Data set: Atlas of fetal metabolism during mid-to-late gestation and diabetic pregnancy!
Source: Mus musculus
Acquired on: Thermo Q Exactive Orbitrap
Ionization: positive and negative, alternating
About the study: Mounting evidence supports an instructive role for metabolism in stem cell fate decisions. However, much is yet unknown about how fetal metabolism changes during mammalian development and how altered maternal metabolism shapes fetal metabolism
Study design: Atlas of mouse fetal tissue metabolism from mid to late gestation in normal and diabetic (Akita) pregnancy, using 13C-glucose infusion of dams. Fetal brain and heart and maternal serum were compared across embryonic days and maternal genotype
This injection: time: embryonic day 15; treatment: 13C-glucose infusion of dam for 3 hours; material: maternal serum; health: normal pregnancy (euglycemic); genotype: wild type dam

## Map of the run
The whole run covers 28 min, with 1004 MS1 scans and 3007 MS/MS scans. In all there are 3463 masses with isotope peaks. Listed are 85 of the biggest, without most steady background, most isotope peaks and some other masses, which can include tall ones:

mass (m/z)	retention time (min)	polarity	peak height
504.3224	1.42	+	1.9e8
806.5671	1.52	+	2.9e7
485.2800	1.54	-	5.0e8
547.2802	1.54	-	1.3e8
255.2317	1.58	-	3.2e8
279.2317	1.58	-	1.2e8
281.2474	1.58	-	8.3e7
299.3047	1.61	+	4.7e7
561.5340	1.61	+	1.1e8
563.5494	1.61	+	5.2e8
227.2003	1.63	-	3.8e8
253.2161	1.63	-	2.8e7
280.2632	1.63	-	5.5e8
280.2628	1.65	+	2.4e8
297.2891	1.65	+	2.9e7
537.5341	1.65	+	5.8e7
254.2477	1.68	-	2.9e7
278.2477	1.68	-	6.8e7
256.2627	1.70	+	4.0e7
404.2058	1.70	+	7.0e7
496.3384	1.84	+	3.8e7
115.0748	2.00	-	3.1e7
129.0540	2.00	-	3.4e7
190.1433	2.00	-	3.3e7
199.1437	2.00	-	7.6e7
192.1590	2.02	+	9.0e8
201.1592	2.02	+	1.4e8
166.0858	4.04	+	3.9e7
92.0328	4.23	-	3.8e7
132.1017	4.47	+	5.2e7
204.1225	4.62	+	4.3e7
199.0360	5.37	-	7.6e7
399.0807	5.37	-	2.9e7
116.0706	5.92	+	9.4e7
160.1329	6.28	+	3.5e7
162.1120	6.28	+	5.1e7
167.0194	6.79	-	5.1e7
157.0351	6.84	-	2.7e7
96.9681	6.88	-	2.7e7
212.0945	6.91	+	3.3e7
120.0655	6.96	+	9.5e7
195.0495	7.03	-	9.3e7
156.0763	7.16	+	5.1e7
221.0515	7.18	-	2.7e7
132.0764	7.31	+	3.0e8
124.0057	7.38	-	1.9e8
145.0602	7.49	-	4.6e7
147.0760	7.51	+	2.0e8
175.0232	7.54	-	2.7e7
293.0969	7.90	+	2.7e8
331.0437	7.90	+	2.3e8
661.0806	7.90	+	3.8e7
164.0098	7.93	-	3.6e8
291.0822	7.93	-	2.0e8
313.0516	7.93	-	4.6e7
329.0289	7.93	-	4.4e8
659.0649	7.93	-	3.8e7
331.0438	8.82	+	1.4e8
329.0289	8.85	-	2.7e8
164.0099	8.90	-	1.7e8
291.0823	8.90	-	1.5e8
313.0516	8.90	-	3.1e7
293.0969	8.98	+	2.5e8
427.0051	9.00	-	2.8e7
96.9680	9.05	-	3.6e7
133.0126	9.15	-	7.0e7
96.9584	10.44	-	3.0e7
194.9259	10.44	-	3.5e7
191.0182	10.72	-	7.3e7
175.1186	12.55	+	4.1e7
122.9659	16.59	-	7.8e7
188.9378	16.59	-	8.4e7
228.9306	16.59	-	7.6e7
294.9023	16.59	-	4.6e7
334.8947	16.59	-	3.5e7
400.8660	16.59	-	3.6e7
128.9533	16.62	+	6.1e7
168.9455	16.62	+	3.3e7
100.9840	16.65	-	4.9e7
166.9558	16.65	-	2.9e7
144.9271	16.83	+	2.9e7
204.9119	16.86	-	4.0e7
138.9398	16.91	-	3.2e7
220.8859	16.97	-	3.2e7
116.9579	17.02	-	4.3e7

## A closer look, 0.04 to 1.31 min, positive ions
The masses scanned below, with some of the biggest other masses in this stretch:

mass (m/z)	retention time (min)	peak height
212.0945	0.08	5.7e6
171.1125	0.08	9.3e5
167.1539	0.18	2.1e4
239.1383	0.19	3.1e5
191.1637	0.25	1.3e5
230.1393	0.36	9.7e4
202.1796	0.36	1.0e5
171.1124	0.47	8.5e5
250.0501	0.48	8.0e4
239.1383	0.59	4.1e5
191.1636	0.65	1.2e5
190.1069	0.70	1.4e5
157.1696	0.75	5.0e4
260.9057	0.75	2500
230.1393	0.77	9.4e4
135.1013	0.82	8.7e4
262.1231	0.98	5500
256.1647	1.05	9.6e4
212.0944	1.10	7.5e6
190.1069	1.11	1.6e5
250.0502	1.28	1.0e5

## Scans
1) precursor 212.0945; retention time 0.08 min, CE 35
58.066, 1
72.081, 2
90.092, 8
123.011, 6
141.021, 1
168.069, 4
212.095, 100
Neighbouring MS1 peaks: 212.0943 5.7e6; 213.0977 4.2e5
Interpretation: The ion is C7H18NO4S+.
Annotated peaks:
  58.066 C3H8N+
  72.081 C4H10N+
  90.092 C4H12NO+
  123.011 C3H7O3S+ loss of C4H11NO
  141.021 C3H9O4S+ loss of C4H9N
  168.069 C5H14NO3S+ loss of C2H4O
  212.095 C7H18NO4S+ precursor

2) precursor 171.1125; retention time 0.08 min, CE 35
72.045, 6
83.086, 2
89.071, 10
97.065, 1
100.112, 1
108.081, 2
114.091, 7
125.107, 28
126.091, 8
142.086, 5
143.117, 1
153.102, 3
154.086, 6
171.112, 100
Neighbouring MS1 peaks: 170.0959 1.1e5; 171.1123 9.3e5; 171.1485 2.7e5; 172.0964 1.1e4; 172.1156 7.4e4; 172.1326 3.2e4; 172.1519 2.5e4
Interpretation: The ion is C8H15N2O2+.
Ranked candidates for C8H14N2O2 [M+H]+:
  1,5-diazecane-2,6-dione, O=C1CCCCNC(=O)CCN1, p=0.10
  none of these, p=0.90
Annotated peaks:
  72.045 C3H6NO+ loss of C5H9NO
  83.086 C6H11+ loss of C2H4N2O2
  89.071 C3H9N2O+ loss of C5H6O
  108.081 C7H10N+ loss of CH5NO2
  114.091 C6H12NO+ loss of C2H3NO
  125.107 C7H13N2+ loss of CH2O2
  126.091 C7H12NO+ loss of CH3NO
  142.086 C7H12NO2+ loss of CH3N
  153.102 C8H13N2O+ loss of H2O
  154.086 C8H12NO2+ loss of NH3
  171.112 C8H15N2O2+ precursor

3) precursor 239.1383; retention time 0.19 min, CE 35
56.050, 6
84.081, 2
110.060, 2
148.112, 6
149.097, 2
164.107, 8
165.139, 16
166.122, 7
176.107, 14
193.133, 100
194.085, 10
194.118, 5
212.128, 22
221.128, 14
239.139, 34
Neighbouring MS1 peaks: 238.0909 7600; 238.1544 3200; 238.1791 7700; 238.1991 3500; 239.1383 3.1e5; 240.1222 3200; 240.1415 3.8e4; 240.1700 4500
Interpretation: The ion is C12H19N2O3+. Class: Carboxylic acids and derivatives.
Annotated peaks:
  56.050 C3H6N+
  148.112 C10H14N+ loss of C2H5NO3
  164.107 C10H14NO+ loss of C2H5NO2
  165.139 C10H17N2+ loss of C2H2O3
  166.122 C10H16NO+ loss of C2H3NO2
  176.107 C11H14NO+ loss of CH5NO2
  193.133 C11H17N2O+ loss of CH2O2
  194.118 C11H16NO2+ loss of CH3NO
  212.128 C11H18NO3+ loss of HCN
  221.128 C12H17N2O2+ loss of H2O
  239.139 C12H19N2O3+ precursor

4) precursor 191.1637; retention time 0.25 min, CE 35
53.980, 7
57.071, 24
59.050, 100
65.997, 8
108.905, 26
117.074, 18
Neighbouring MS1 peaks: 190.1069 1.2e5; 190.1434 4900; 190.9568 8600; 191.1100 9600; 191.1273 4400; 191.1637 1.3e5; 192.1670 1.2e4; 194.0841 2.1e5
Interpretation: Likely formula C10H22O3 ([M+H]+, ion C10H23O3+).
Ranked candidates for C10H22O3 [M+H]+:
  1-(1-butoxypropan-2-yloxy)propan-2-ol, CCCCOCC(C)OCC(C)O, p=0.19
  2-(2-butoxypropoxy)propan-1-ol, CCCCOC(C)COC(C)CO, p=0.03
  none of these, p=0.78
Annotated peaks:
  57.071 C4H9+
  59.050 C3H7O+

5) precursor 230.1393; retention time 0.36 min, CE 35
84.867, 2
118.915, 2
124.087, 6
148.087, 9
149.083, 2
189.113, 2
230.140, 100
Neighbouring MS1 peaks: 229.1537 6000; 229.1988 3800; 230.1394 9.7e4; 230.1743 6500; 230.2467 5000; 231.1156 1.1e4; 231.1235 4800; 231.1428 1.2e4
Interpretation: The ion is C12H16N5+. Class: Diazines.
Annotated peaks:
  124.087 C6H10N3+
  148.087 C8H10N3+ loss of C4H6N2
  149.083 C7H9N4+ loss of C5H7N
  189.113 C10H13N4+ loss of C2H3N
  230.140 C12H16N5+ precursor

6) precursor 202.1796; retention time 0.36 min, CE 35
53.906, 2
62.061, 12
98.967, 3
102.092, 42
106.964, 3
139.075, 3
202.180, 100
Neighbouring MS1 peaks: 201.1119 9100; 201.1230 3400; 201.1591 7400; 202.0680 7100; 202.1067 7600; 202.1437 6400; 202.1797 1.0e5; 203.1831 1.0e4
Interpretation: The ion is C11H24NO2+.
Ranked candidates for C11H23NO2 [M+H]+:
  4-Hydroxy-1-(2-hydroxyethyl)-2,2,6,6-tetramethylpiperidine, CC1(C)CC(O)CC(C)(C)N1CCO, p=0.12
  none of these, p=0.88
Annotated peaks:
  62.061 C2H8NO+
  102.092 C5H12NO+
  202.180 C11H24NO2+ precursor

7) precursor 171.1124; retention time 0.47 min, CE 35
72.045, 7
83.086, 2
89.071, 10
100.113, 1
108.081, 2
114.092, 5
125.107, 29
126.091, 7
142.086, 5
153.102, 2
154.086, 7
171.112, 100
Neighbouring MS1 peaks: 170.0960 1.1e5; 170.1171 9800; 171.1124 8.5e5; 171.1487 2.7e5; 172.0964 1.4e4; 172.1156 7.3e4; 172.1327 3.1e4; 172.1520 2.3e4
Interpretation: The ion is C8H15N2O2+.
Ranked candidates for C8H14N2O2 [M+H]+:
  1,5-diazecane-2,6-dione, O=C1CCCCNC(=O)CCN1, p=0.10
  none of these, p=0.90
Annotated peaks:
  72.045 C3H6NO+ loss of C5H9NO
  83.086 C6H11+ loss of C2H4N2O2
  89.071 C3H9N2O+ loss of C5H6O
  108.081 C7H10N+ loss of CH5NO2
  114.092 C6H12NO+ loss of C2H3NO
  125.107 C7H13N2+ loss of CH2O2
  126.091 C7H12NO+ loss of CH3NO
  142.086 C7H12NO2+ loss of CH3N
  153.102 C8H13N2O+ loss of H2O
  154.086 C8H12NO2+ loss of NH3
  171.112 C8H15N2O2+ precursor

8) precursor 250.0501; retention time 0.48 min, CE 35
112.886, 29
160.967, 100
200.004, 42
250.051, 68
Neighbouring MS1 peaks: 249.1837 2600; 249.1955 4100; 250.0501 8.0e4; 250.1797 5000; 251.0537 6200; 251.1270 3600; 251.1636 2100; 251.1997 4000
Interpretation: The ion is C7H17KNO4S+. Another ion of the same compound would help confirm this.
Annotated peaks:
  160.967 C3H6KO3S+ loss of C4H11NO
  250.051 C7H17KNO4S+ precursor

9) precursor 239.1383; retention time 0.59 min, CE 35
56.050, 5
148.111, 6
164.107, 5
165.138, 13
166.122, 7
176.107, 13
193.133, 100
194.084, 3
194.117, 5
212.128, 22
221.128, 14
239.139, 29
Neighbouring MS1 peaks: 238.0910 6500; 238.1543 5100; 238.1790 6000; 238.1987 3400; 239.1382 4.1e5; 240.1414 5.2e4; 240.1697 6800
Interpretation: The ion is C12H19N2O3+.
Ranked candidates for C12H18N2O3 [M+H]+:
  O=C(O)C1C2CNCC(C2)C2CCCC(=O)N21, p=0.04
  2-amino-6-(2-formyl-5-methylpyrrol-1-yl)hexanoic acid, Cc1ccc(C=O)n1CCCCC(N)C(=O)O (in silico), p=0.04
  O=C(O)C1CC2(CN1)CC1(CCCC1)NC2=O, p=0.03
  none of these, p=0.89
Annotated peaks:
  56.050 C3H6N+
  148.111 C10H14N+ loss of C2H5NO3
  164.107 C10H14NO+ loss of C2H5NO2
  165.138 C10H17N2+ loss of C2H2O3
  166.122 C10H16NO+ loss of C2H3NO2
  176.107 C11H14NO+ loss of CH5NO2
  193.133 C11H17N2O+ loss of CH2O2
  194.117 C11H16NO2+ loss of CH3NO
  212.128 C11H18NO3+ loss of HCN
  221.128 C12H17N2O2+ loss of H2O
  239.139 C12H19N2O3+ precursor

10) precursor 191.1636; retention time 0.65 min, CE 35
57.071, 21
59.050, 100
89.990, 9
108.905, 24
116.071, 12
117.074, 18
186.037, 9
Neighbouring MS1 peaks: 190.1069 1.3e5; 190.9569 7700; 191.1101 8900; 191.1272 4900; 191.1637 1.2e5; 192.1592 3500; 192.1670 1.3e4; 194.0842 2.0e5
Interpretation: Likely formula C10H22O3 ([M+H]+, ion C10H23O3+). Class: Organooxygen compounds.
Ranked candidates for C10H22O3 [M+H]+:
  1-(1-butoxypropan-2-yloxy)propan-2-ol, CCCCOCC(C)OCC(C)O, p=0.19
  2-(2-butoxypropoxy)propan-1-ol, CCCCOC(C)COC(C)CO, p=0.03
  none of these, p=0.78
Annotated peaks:
  57.071 C4H9+
  59.050 C3H7O+

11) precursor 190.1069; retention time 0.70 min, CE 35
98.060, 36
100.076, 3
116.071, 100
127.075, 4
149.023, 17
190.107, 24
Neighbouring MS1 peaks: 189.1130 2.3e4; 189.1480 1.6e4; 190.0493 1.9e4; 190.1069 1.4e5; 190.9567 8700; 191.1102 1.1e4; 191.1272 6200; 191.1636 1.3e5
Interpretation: The ion is C8H16NO4+. Class: Carboxylic acids and derivatives.
Annotated peaks:
  98.060 C5H8NO+ loss of C3H8O3
  116.071 C5H10NO2+ loss of C3H6O2
  127.075 C7H11O2+ loss of CH5NO2
  190.107 C8H16NO4+ precursor

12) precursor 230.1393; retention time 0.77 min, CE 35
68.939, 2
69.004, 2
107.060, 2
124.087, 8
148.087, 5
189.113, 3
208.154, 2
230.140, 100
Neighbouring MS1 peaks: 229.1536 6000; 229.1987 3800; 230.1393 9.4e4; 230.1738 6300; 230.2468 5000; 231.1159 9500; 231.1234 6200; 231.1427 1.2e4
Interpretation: The ion is C12H16N5+.
Annotated peaks:
  107.060 C6H7N2+
  124.087 C6H10N3+
  148.087 C8H10N3+ loss of C4H6N2
  189.113 C10H13N4+ loss of C2H3N
  230.140 C12H16N5+ precursor

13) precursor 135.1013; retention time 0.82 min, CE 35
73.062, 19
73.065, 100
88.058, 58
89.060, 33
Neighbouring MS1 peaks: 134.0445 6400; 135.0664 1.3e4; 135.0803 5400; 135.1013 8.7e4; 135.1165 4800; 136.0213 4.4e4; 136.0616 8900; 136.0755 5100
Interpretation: Likely formula C6H14O3 ([M+H]+, ion C6H15O3+). Class: Organooxygen compounds.
Ranked candidates for C6H14O3 [M+H]+:
  2-(2-Ethoxyethoxy)ethanol, CCOCCOCCO, p=0.40
  none of these, p=0.60
Annotated peaks:
  73.065 C4H9O+ loss of C2H6O2
  89.060 C4H9O2+ loss of C2H6O

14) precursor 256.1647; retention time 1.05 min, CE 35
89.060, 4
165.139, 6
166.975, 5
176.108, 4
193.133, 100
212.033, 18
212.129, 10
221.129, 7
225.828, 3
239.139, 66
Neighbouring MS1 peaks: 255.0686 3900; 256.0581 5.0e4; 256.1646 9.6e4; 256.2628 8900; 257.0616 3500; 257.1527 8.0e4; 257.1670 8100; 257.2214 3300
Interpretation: Likely formula C12H18N2O3 ([M+NH4]+, ion C12H22N3O3+).
Annotated peaks:
  165.139 C10H17N2+ loss of C2H5NO3
  193.133 C11H17N2O+ loss of CH5NO2
  212.129 C11H18NO3+ loss of CH4N2
  221.129 C12H17N2O2+ loss of H2O + NH3
  239.139 C12H19N2O3+ loss of NH3

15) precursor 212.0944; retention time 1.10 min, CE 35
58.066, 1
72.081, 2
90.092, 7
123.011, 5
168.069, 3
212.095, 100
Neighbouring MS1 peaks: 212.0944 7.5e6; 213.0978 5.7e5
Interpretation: The ion is C7H18NO4S+. Class: Organic sulfonic acids and derivatives.
Annotated peaks:
  58.066 C3H8N+
  72.081 C4H10N+
  90.092 C4H12NO+
  123.011 C3H7O3S+ loss of C4H11NO
  168.069 C5H14NO3S+ loss of C2H4O
  212.095 C7H18NO4S+ precursor

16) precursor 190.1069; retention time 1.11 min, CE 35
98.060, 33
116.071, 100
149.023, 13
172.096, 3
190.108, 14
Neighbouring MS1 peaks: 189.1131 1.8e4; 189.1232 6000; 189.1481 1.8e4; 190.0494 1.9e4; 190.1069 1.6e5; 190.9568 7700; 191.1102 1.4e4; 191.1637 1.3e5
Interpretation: The ion is C8H16NO4+. Class: Carboxylic acids and derivatives.
Annotated peaks:
  98.060 C5H8NO+ loss of C3H8O3
  116.071 C5H10NO2+ loss of C3H6O2
  190.108 C8H16NO4+ precursor

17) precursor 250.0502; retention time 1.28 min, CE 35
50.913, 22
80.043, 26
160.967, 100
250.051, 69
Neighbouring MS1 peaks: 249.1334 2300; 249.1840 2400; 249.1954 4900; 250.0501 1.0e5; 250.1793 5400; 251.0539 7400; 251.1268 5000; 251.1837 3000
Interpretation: The ion is C7H17KNO4S+. Another ion of the same compound would help confirm this.
Annotated peaks:
  160.967 C3H6KO3S+ loss of C4H11NO
  250.051 C7H17KNO4S+ precursor

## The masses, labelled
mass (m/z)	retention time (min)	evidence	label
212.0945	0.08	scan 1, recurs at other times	C7H18NO4S+ (perhaps background, or a peak's tail)
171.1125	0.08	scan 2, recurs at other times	C8H15N2O2+ (perhaps background, or a peak's tail)
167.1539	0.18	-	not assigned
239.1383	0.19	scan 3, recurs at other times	C12H19N2O3+ (perhaps background, or a peak's tail)
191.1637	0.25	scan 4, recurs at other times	probably C10H22O3 [M+H]+ (perhaps background, or a peak's tail)
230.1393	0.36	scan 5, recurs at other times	C12H16N5+ (perhaps background, or a peak's tail)
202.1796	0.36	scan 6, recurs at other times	C11H24NO2+ (perhaps background, or a peak's tail)
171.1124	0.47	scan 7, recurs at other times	C8H15N2O2+ (perhaps background, or a peak's tail)
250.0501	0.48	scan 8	probably C7H17KNO4S+
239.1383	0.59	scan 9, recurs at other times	C12H19N2O3+ (perhaps background, or a peak's tail)
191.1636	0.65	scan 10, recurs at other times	probably C10H22O3 [M+H]+ (perhaps background, or a peak's tail)
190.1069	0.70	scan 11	C8H16NO4+
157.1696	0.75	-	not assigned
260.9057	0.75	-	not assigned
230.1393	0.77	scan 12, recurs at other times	C12H16N5+ (perhaps background, or a peak's tail)
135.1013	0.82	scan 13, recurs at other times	probably C6H14O3 [M+H]+ (perhaps background, or a peak's tail)
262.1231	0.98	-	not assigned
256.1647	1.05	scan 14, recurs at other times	probably C12H18N2O3 [M+NH4]+ (perhaps background, or a peak's tail)
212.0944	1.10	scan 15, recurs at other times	C7H18NO4S+ (perhaps background, or a peak's tail)
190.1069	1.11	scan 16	C8H16NO4+
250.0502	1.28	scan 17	probably C7H17KNO4S+